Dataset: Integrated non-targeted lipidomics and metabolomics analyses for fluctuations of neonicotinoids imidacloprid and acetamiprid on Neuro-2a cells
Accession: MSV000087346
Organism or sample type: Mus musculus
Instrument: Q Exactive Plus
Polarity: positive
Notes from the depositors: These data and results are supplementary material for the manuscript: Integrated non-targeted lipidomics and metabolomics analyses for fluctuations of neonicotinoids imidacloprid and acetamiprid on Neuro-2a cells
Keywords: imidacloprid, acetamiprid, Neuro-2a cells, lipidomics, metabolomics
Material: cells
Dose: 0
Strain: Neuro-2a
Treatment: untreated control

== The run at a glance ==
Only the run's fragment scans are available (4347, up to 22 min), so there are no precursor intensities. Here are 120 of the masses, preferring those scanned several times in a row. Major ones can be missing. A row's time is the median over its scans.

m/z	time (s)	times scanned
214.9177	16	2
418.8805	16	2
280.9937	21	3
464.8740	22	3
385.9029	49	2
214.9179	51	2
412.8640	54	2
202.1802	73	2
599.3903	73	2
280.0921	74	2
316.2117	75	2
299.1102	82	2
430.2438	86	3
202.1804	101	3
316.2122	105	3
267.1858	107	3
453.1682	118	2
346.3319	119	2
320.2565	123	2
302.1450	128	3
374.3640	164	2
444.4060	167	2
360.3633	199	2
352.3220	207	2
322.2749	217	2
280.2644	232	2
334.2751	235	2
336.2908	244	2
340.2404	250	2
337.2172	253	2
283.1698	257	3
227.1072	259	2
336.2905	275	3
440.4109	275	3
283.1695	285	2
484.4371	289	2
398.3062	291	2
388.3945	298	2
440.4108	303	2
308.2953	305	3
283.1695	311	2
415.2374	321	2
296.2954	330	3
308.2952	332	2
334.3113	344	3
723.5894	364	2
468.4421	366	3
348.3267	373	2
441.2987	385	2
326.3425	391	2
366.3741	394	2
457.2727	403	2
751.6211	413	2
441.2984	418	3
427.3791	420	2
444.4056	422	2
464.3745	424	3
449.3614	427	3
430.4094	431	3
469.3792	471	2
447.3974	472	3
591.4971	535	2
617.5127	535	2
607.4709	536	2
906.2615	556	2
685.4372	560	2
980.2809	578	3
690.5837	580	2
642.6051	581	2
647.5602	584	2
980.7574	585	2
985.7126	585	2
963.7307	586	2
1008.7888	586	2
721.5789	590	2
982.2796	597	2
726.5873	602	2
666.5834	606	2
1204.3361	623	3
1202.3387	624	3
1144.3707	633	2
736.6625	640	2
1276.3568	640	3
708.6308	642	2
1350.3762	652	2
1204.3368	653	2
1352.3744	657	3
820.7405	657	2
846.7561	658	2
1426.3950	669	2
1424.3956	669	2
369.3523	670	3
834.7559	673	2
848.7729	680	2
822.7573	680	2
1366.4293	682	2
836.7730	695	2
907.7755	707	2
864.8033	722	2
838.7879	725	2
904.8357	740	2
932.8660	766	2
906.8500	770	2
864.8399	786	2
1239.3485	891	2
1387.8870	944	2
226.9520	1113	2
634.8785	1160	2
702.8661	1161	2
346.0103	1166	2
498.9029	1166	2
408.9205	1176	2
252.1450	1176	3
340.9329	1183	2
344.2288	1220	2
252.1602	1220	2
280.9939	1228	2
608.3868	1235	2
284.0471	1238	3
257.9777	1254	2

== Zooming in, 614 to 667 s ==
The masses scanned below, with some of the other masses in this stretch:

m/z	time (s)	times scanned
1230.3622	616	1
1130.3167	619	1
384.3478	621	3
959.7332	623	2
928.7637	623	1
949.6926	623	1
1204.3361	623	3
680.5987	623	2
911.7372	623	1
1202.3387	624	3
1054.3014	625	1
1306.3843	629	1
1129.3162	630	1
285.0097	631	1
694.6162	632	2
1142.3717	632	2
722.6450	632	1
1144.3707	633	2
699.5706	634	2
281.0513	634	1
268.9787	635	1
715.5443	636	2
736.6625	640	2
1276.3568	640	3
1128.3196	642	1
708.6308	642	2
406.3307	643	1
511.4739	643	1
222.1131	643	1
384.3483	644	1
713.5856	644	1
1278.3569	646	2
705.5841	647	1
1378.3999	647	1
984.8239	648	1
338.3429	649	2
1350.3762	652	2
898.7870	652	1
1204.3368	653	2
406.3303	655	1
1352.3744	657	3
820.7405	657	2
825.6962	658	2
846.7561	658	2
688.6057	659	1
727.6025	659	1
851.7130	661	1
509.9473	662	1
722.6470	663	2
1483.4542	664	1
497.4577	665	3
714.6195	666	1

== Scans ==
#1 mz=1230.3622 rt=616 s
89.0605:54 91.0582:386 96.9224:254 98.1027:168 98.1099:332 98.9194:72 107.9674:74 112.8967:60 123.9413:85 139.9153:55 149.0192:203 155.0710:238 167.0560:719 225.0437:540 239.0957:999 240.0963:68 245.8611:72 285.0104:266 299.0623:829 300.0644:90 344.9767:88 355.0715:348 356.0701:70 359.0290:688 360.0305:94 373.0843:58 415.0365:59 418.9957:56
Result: Small ions: 155.0710 C8H11O3+, 89.0605 C4H9O2+. Formula: undetermined. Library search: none.

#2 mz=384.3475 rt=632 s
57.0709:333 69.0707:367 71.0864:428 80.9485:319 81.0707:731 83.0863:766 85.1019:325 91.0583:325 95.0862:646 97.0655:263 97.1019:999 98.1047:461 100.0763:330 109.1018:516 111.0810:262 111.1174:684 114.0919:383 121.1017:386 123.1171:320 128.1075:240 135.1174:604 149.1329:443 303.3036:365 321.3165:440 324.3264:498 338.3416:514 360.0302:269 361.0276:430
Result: Ion C23H46NO3+, likely [M+H]+ of C23H45NO3; structure open. (p = 0.95).
Peak assignments:
324.3264 C21H42NO+
321.3165 C22H41O+
149.1329 C11H17+
135.1174 C10H15+
128.1075 C7H14NO+
121.1017 C9H13+
114.0919 C6H12NO+
111.1174 C8H15+
111.0810 C7H11O+
109.1018 C8H13+
100.0763 C5H10NO+
97.1019 C7H13+
97.0655 C6H9O+
95.0862 C7H11+
85.1019 C6H13+
83.0863 C6H11+
81.0707 C6H9+
71.0864 C5H11+
69.0707 C5H9+
57.0709 C4H9+

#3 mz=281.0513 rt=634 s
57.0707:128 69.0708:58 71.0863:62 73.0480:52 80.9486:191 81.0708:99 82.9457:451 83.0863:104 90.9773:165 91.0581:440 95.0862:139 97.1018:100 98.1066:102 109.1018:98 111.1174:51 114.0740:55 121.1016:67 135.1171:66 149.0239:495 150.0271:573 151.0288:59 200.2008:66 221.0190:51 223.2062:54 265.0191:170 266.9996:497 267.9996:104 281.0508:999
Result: Small ions: 71.0863 C5H11+, 69.0708 C5H9+, 57.0707 C4H9+. Formula: undetermined. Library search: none.

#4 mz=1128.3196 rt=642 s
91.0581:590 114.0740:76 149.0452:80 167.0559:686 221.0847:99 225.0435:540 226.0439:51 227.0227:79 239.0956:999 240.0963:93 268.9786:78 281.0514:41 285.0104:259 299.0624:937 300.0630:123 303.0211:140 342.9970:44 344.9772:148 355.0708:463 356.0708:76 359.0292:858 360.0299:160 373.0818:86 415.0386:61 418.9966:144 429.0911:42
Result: Reads as siloxane background ion. (p = 0.95)

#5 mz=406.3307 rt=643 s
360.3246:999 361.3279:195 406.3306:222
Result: Composition C23H45NNaO3+; not identified further. This ion alone may not settle the call. (p = 0.97).
Peak assignments:
406.3306 C23H45NNaO3+ (precursor)
360.3246 C22H43NNaO+

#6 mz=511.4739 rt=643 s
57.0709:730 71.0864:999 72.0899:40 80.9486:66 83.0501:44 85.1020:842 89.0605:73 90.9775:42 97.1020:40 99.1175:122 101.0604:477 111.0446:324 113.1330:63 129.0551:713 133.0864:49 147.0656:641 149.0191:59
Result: Composition C32H63O4+; not identified further. (p = 0.98). Class: Fatty Acyls.
Peak assignments:
147.0656 C6H11O4+
129.0551 C6H9O3+
113.1330 C8H17+
111.0446 C6H7O2+
101.0604 C5H9O2+
99.1175 C7H15+
97.1020 C7H13+
85.1020 C6H13+
83.0501 C5H7O+
71.0864 C5H11+
57.0709 C4H9+

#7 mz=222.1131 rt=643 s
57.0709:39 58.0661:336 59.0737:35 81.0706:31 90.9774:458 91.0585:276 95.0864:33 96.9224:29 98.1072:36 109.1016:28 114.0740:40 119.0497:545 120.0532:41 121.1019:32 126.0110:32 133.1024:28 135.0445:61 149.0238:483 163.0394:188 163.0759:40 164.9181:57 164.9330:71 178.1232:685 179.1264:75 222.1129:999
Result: Composition C12H16NO3+; not identified further. (p = 1.00).
Candidates for C12H16NO3 [M]+, with the chance of each:
C[N+](C)(C)CC(=O)c1ccc(C(=O)O)cc1 (in silico): 9%
C[N+](C)(C)C(C(=O)O)C(=O)c1ccccc1 (in silico): 7%
none of these: 84%
Peak assignments:
222.1129 C12H16NO3+ (precursor)
178.1232 C11H16NO+
163.0759 C10H11O2+
163.0394 C9H7O3+
149.0238 C8H5O3+
135.0445 C8H7O2+
133.1024 C10H13+
121.1019 C9H13+
119.0497 C8H7O+
109.1016 C8H13+
95.0864 C7H11+
81.0706 C6H9+
58.0661 C3H8N+
57.0709 C4H9+

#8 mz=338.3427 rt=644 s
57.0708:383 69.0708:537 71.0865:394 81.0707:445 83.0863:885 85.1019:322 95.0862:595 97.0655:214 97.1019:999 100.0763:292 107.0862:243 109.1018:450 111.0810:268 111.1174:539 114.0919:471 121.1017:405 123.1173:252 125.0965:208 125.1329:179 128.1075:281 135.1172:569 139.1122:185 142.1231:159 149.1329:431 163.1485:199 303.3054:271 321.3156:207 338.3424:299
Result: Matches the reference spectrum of FA 22:1 amide: C22H43NO, ion [M+H]+.
Peak assignments:
338.3424 C22H44NO+ (precursor)
321.3156 C22H41O+
303.3054 C22H39+
163.1485 C12H19+
149.1329 C11H17+
142.1231 C8H16NO+
139.1122 C9H15O+
135.1172 C10H15+
128.1075 C7H14NO+
125.1329 C9H17+
125.0965 C8H13O+
121.1017 C9H13+
114.0919 C6H12NO+
111.1174 C8H15+
111.0810 C7H11O+
109.1018 C8H13+
107.0862 C8H11+
100.0763 C5H10NO+
97.1019 C7H13+
97.0655 C6H9O+
95.0862 C7H11+
85.1019 C6H13+
83.0863 C6H11+
81.0707 C6H9+
71.0865 C5H11+
69.0708 C5H9+
57.0708 C4H9+

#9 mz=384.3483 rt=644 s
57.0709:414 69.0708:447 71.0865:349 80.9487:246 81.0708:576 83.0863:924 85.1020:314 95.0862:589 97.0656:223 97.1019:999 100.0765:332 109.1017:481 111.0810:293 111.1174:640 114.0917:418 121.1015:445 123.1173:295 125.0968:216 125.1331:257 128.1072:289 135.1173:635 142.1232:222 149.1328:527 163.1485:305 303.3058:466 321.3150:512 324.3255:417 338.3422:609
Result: Composition C23H46NO3+; not identified further. (p = 0.99).
Peak assignments:
338.3422 C22H44NO+
303.3058 C22H39+
163.1485 C12H19+
149.1328 C11H17+
142.1232 C8H16NO+
135.1173 C10H15+
128.1072 C7H14NO+
125.1331 C9H17+
125.0968 C8H13O+
121.1015 C9H13+
114.0917 C6H12NO+
111.1174 C8H15+
111.0810 C7H11O+
109.1017 C8H13+
100.0765 C5H10NO+
97.1019 C7H13+
97.0656 C6H9O+
95.0862 C7H11+
85.1020 C6H13+
83.0863 C6H11+
81.0708 C6H9+
71.0865 C5H11+
69.0708 C5H9+
57.0709 C4H9+

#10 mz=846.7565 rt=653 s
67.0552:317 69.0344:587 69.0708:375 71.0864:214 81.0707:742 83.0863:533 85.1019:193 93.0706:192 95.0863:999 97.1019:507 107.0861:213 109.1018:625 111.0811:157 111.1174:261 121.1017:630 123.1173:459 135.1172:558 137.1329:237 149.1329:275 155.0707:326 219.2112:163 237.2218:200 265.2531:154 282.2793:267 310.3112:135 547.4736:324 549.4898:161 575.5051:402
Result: Composition C53H100NO6+; not identified further. (p = 0.99). Class: Glycerolipids.
Peak assignments:
575.5051 C37H67O4+
549.4898 C35H65O4+
547.4736 C35H63O4+
310.3112 C20H40NO+
282.2793 C18H36NO+
265.2531 C18H33O+
237.2218 C16H29O+
219.2112 C16H27+
155.0707 C8H11O3+
149.1329 C11H17+
137.1329 C10H17+
135.1172 C10H15+
121.1017 C9H13+
111.1174 C8H15+
111.0811 C7H11O+
109.1018 C8H13+
107.0861 C8H11+
97.1019 C7H13+
95.0863 C7H11+
93.0706 C7H9+
85.1019 C6H13+
83.0863 C6H11+
81.0707 C6H9+
71.0864 C5H11+
69.0708 C5H9+
69.0344 C4H5O+
67.0552 C5H7+

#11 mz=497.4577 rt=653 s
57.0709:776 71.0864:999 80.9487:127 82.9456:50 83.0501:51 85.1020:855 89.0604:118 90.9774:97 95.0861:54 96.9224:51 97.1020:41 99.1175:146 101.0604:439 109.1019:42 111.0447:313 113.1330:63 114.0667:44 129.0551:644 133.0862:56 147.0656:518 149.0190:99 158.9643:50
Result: Formula C31H60O4 ([M+H]+), rings plus double bonds: 2. No structure assigned.
Peak assignments:
147.0656 C6H11O4+
129.0551 C6H9O3+
113.1330 C8H17+
111.0447 C6H7O2+
109.1019 C8H13+
101.0604 C5H9O2+
99.1175 C7H15+
97.1020 C7H13+
95.0861 C7H11+
85.1020 C6H13+
83.0501 C5H7O+
71.0864 C5H11+
57.0709 C4H9+

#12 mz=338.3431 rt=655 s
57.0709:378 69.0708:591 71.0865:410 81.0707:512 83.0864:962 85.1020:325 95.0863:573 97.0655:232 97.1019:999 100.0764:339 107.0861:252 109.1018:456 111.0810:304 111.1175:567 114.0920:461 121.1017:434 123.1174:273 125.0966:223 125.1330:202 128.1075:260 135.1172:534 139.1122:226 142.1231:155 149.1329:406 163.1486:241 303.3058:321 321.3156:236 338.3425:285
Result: Composition C22H44NO+; not identified further. (p = 1.00). Class: Fatty Acyls.
Peak assignments:
338.3425 C22H44NO+ (precursor)
321.3156 C22H41O+
303.3058 C22H39+
163.1486 C12H19+
149.1329 C11H17+
142.1231 C8H16NO+
139.1122 C9H15O+
135.1172 C10H15+
128.1075 C7H14NO+
125.1330 C9H17+
125.0966 C8H13O+
121.1017 C9H13+
114.0920 C6H12NO+
111.1175 C8H15+
111.0810 C7H11O+
109.1018 C8H13+
107.0861 C8H11+
100.0764 C5H10NO+
97.1019 C7H13+
97.0655 C6H9O+
95.0863 C7H11+
85.1020 C6H13+
83.0864 C6H11+
81.0707 C6H9+
71.0865 C5H11+
69.0708 C5H9+
57.0709 C4H9+

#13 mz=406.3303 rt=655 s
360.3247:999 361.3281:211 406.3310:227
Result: Composition C23H45NNaO3+; not identified further. This ion alone may not settle the call. (p = 0.95).
Peak assignments:
406.3310 C23H45NNaO3+ (precursor)
360.3247 C22H43NNaO+

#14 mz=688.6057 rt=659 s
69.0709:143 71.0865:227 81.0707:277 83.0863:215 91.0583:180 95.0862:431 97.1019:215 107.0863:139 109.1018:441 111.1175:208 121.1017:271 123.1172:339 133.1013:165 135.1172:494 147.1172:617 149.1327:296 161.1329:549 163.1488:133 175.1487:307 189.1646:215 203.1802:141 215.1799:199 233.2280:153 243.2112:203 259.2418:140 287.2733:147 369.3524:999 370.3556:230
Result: Level 3: CE 20:5 | C47H74O2 | [M+NH4]+. Double-bond position and branching are not determined.
Peak assignments:
369.3524 C27H45+
243.2112 C18H27+
233.2280 C17H29+
215.1799 C16H23+
203.1802 C15H23+
189.1646 C14H21+
175.1487 C13H19+
163.1488 C12H19+
161.1329 C12H17+
149.1327 C11H17+
147.1172 C11H15+
135.1172 C10H15+
133.1013 C10H13+
121.1017 C9H13+
111.1175 C8H15+
109.1018 C8H13+
107.0863 C8H11+
97.1019 C7H13+
95.0862 C7H11+
83.0863 C6H11+
81.0707 C6H9+
71.0865 C5H11+
69.0709 C5H9+

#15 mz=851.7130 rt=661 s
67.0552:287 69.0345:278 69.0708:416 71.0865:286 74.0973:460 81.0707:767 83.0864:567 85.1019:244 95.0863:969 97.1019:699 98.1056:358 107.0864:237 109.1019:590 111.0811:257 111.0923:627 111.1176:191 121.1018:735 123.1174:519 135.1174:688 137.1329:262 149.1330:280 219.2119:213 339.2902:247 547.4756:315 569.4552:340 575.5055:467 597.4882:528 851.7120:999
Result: Tentative composition C53H96NaO6+.
Peak assignments:
851.7120 C53H96NaO6+ (precursor)
569.4552 C35H62NaO4+
547.4756 C35H63O4+
219.2119 C16H27+
149.1330 C11H17+
137.1329 C10H17+
135.1174 C10H15+
121.1018 C9H13+
111.1176 C8H15+
111.0811 C7H11O+
109.1019 C8H13+
107.0864 C8H11+
97.1019 C7H13+
95.0863 C7H11+
85.1019 C6H13+
83.0864 C6H11+
81.0707 C6H9+
71.0865 C5H11+
69.0708 C5H9+
69.0345 C4H5O+
67.0552 C5H7+

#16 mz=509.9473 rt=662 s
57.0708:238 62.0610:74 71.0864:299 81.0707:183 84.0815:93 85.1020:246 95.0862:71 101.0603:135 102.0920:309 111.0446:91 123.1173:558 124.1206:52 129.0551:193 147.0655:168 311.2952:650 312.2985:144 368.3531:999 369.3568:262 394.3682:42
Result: Small ions: 129.0551 C6H9O3+, 111.0446 C6H7O2+, 102.0920 C5H12NO+, 101.0603 C5H9O2+, 95.0862 C7H11+, 85.1020 C6H13+, 84.0815 C5H10N+, 81.0707 C6H9+, 71.0864 C5H11+, 62.0610 C2H8NO+, 57.0708 C4H9+. Formula: undetermined. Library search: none.

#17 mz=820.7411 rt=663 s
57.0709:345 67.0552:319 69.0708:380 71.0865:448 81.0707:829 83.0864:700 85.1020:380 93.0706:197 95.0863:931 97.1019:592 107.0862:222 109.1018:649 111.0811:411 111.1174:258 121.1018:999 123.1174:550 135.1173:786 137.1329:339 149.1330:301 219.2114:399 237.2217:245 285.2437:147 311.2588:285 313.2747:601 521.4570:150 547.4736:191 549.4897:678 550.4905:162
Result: [M+NH4]+ of TG 48:2, C51H94O6 (rule-based lipid annotation).
Peak assignments:
549.4897 C35H65O4+
547.4736 C35H63O4+
521.4570 C33H61O4+
313.2747 C19H37O3+
311.2588 C19H35O3+
285.2437 C17H33O3+
237.2217 C16H29O+
219.2114 C16H27+
149.1330 C11H17+
137.1329 C10H17+
135.1173 C10H15+
121.1018 C9H13+
111.1174 C8H15+
111.0811 C7H11O+
109.1018 C8H13+
107.0862 C8H11+
97.1019 C7H13+
95.0863 C7H11+
93.0706 C7H9+
85.1020 C6H13+
83.0864 C6H11+
81.0707 C6H9+
71.0865 C5H11+
69.0708 C5H9+
67.0552 C5H7+
57.0709 C4H9+

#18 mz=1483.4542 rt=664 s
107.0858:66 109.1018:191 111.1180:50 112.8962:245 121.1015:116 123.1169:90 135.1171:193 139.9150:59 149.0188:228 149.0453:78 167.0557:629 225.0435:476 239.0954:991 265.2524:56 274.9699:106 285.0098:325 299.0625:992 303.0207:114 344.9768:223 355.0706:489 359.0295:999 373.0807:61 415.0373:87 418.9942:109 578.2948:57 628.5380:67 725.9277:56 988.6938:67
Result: Small ions: 149.0453 C5H9O5+, 135.1171 C10H15+, 121.1015 C9H13+, 109.1018 C8H13+, 107.0858 C8H11+. Formula: undetermined. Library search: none.

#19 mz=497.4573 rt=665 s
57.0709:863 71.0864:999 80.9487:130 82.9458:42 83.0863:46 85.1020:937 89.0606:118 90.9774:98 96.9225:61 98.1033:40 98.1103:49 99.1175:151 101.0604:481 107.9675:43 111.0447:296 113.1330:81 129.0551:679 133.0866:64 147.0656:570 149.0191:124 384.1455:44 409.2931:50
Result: C31H61O4+ fits the precursor's mass; [M+H]+ of C31H60O4. Structure not assigned.
Peak assignments:
147.0656 C6H11O4+
129.0551 C6H9O3+
113.1330 C8H17+
111.0447 C6H7O2+
101.0604 C5H9O2+
99.1175 C7H15+
85.1020 C6H13+
83.0863 C6H11+
71.0864 C5H11+
57.0709 C4H9+

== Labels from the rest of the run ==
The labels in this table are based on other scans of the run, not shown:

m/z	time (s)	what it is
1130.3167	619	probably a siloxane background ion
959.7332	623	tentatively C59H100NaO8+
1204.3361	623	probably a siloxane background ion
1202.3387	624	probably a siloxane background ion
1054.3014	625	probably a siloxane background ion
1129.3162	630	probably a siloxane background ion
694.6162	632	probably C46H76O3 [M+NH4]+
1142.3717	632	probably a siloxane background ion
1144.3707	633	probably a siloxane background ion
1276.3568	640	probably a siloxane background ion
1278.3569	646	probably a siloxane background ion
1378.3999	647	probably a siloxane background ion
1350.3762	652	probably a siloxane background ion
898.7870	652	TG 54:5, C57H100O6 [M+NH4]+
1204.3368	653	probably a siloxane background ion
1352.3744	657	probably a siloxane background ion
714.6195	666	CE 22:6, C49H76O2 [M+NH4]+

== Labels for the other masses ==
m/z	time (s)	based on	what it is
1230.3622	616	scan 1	no label
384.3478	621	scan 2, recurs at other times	probably C23H45NO3 [M+H]+ (perhaps background, or a peak's tail)
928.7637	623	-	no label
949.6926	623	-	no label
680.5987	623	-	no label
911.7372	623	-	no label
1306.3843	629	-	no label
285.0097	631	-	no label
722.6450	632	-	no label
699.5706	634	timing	probably [M+Na]+ of the molecule that gives 694.6162 (C46H76O3)
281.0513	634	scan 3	no label
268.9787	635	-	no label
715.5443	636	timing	probably [M+K]+ of the molecule that gives 694.6162 (C46H76O3)
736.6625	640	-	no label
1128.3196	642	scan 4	probably a siloxane background ion
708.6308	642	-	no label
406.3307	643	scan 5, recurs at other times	probably C23H45NNaO3+ (perhaps background, or a peak's tail)
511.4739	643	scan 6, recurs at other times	C32H63O4+ (perhaps background, or a peak's tail)
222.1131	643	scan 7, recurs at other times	C12H16NO3+ (perhaps background, or a peak's tail)
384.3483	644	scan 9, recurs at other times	C23H46NO3+ (perhaps background, or a peak's tail)
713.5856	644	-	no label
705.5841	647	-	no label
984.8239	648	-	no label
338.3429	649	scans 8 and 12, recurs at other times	putatively FA 22:1 amide, C22H43NO [M+H]+, usually a lab contaminant (perhaps background, or a peak's tail)
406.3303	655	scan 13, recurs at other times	probably C23H45NNaO3+ (perhaps background, or a peak's tail)
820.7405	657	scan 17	TG 48:2, C51H94O6 [M+NH4]+
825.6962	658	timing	probably [M+Na]+ of the molecule that gives 820.7405 (TG 48:2)
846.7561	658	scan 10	C53H100NO6+
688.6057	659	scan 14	CE 20:5, C47H74O2 [M+NH4]+
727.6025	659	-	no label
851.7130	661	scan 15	tentatively C53H96NaO6+
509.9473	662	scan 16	no label
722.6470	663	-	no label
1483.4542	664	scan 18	no label
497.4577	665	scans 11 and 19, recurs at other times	probably C31H60O4 [M+H]+ (perhaps background, or a peak's tail)

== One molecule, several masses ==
- At 632 s, 3 masses probably come from one molecule, C46H76O3: 694.6162 [M+NH4]+, 699.5706 [M+Na]+ and 715.5443 [M+K]+.
- At 657 s, 2 masses probably come from one molecule, TG 48:2 (C51H94O6): 820.7405 [M+NH4]+ and 825.6962 [M+Na]+.